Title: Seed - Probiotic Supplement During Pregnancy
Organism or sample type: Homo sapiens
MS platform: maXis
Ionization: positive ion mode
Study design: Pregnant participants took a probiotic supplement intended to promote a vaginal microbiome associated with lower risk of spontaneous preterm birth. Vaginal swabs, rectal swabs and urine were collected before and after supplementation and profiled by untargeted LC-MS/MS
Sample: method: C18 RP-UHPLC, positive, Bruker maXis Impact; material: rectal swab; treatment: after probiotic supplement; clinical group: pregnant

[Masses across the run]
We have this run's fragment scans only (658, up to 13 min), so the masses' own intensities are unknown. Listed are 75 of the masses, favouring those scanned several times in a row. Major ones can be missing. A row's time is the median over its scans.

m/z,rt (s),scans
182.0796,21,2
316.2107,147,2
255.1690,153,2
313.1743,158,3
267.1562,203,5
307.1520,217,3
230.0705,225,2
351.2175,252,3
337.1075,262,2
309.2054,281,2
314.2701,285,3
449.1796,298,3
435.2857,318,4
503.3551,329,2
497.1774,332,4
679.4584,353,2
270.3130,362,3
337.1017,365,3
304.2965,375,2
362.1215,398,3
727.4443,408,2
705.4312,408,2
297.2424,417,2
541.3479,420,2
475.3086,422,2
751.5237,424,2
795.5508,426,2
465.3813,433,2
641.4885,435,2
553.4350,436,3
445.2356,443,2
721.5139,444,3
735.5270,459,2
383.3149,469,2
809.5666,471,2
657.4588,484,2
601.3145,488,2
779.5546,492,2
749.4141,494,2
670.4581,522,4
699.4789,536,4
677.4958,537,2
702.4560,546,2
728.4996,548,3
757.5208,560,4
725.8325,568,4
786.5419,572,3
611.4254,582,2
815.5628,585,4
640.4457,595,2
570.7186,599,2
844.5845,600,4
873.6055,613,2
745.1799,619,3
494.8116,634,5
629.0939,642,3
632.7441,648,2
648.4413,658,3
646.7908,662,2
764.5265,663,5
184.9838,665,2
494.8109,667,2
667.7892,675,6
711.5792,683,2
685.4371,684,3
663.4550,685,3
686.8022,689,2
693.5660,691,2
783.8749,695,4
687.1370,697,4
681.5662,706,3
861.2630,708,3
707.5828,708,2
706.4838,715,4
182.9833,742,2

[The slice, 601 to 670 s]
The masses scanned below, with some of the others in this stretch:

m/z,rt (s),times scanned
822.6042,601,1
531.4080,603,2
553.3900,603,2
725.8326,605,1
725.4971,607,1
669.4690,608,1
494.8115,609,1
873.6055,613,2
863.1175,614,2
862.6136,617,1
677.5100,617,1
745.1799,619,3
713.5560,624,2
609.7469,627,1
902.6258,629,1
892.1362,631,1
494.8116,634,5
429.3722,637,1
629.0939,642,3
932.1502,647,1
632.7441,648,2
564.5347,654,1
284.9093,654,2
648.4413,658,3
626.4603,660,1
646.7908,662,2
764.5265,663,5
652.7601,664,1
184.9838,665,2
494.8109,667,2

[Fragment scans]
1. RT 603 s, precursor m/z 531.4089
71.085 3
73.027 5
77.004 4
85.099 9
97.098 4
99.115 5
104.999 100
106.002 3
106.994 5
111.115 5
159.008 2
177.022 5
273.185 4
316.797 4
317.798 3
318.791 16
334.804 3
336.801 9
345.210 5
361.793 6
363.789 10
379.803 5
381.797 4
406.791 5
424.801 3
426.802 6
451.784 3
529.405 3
Tentatively CCCCCCCCCCCCOC(=O)CCSCCC(=O)OCCCCCCC(O)CCCCC or a related isomer (C30H58O5S, [M+H]+). Likely class: Carboxylic acids and derivatives.
Fragment ions:
- 73.027: C3H5O2+
- 99.115: C7H15+
- 104.999: C3H5O2S+
- 177.022: C6H9O4S+
- 345.210: C18H33O4S+

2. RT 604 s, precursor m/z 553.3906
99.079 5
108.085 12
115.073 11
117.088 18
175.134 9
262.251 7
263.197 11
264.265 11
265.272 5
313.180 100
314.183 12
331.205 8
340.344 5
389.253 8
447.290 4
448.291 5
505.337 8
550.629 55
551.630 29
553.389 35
Appears at about the same time as scan 1, and the two masses fit one molecule, C30H58O5S, as [M+H]+ there and [M+Na]+ here. The ion is then C30H58NaO5S+.

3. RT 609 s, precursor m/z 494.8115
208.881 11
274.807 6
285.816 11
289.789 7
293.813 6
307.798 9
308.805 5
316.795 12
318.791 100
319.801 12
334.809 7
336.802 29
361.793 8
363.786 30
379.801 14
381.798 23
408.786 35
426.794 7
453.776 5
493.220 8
Likely inorganic or metal-containing ion.

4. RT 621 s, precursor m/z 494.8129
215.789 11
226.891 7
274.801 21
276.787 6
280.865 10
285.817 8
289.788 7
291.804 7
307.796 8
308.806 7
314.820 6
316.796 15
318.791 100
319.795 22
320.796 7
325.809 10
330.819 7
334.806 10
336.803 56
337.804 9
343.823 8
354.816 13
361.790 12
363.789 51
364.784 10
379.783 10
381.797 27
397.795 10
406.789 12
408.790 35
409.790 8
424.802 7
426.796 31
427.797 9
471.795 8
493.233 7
Likely inorganic or metal-containing ion.

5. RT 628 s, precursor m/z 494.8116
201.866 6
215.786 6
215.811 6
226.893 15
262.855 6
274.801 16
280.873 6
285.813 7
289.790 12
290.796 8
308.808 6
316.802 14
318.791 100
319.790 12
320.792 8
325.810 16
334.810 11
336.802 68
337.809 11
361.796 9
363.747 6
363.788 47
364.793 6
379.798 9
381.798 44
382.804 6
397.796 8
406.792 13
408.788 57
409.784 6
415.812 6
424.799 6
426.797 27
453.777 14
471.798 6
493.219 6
Likely inorganic or metal-containing ion.

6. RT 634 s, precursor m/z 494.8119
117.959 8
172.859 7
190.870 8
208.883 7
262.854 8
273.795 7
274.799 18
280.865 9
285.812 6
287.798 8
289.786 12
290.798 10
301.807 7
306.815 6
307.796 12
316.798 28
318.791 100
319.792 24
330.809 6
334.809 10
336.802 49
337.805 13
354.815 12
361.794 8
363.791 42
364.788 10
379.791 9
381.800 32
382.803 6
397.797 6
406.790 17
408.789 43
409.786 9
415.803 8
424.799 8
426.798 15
Likely inorganic or metal-containing ion.

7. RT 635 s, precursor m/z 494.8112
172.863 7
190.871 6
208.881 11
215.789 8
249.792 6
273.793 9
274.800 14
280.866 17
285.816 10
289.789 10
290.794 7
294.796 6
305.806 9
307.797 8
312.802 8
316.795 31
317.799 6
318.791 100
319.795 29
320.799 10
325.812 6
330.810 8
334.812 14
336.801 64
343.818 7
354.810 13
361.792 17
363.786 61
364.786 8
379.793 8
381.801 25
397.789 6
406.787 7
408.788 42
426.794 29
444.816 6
Likely inorganic or metal-containing ion.

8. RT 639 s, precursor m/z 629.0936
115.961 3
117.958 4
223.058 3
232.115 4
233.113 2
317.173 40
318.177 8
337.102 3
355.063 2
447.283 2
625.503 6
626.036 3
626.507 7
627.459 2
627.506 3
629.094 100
Likely siloxane background ion. This scan alone may not settle the call.

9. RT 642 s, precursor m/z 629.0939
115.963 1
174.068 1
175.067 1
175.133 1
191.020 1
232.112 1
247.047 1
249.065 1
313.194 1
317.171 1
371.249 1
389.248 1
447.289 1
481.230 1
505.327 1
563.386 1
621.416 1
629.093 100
Likely siloxane background ion. This scan alone may not settle the call.

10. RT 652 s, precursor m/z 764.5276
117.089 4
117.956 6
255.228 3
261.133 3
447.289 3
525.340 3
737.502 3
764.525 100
Ion formula probably C43H75NO8P+. This scan alone may not settle the call.

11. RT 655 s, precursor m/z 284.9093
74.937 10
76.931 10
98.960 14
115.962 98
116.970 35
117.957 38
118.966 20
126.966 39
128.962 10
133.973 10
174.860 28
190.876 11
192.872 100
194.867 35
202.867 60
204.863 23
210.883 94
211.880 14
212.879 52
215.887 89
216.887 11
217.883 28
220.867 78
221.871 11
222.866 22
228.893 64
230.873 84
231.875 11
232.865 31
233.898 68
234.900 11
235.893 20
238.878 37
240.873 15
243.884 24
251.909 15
Likely inorganic or metal-containing ion.

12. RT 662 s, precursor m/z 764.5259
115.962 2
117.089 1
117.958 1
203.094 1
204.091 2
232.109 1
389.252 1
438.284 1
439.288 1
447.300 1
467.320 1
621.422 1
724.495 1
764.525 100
Ion formula probably C43H75NO8P+.
Fragment ions:
- 232.109: C10H19NO3P+
- 439.288: C28H39O4+
- 467.320: C30H43O4+
- 724.495: C40H71NO8P+
- 764.525: C43H75NO8P+ precursor

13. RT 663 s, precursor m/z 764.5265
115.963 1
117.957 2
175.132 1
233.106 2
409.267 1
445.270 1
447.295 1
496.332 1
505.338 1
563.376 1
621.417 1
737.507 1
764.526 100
Ion formula probably C43H75NO8P+. This scan alone may not settle the call.
Fragment ions:
- 175.132: C9H19O3+
- 445.270: C23H42O6P+
- 563.376: C29H56O8P+
- 737.507: C42H74O8P+
- 764.526: C43H75NO8P+ precursor

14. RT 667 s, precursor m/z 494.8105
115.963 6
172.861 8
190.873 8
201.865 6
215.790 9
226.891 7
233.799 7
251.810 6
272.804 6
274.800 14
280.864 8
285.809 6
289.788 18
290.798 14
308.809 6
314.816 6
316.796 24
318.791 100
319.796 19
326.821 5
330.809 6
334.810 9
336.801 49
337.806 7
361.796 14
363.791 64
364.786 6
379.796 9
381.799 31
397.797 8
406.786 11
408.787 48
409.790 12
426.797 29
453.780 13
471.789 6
Likely inorganic or metal-containing ion.

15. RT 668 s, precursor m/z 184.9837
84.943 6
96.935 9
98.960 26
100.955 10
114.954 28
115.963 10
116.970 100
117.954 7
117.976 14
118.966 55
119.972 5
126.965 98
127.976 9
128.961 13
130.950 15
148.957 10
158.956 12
Likely inorganic or metal-containing ion.

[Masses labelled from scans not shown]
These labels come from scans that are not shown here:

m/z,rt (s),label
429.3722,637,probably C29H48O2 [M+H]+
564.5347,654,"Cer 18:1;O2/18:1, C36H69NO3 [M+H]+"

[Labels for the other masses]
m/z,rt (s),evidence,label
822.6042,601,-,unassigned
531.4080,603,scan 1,"tentatively CCCCCCCCCCCCOC(=O)CCSCCC(=O)OCCCCCCC(O)CCCCC or an isomer, C30H58O5S [M+H]+, usually a lab contaminant"
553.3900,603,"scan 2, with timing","probably [M+Na]+ of the molecule that gives 531.4080 (tentatively CCCCCCCCCCCCOC(=O)CCSCCC(=O)OCCCCCCC(O)CCCCC or an isomer), usually a lab contaminant"
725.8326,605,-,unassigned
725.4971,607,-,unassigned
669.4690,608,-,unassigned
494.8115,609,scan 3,probably an inorganic or metal-containing ion
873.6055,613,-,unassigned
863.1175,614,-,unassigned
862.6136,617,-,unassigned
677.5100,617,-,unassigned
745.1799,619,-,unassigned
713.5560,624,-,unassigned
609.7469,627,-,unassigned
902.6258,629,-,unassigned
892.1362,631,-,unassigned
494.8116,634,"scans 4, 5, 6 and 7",probably an inorganic or metal-containing ion
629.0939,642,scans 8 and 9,probably a siloxane background ion
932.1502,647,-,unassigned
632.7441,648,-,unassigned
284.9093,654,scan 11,probably an inorganic or metal-containing ion
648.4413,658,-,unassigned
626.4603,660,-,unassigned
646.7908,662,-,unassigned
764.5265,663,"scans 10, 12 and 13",tentatively C43H75NO8P+
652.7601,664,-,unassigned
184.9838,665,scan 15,probably an inorganic or metal-containing ion
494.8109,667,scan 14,probably an inorganic or metal-containing ion

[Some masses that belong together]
- At 603 s, 2 masses probably come from one molecule, tentatively CCCCCCCCCCCCOC(=O)CCSCCC(=O)OCCCCCCC(O)CCCCC or an isomer (C30H58O5S), usually a lab contaminant: 531.4080 [M+H]+ and 553.3900 [M+Na]+.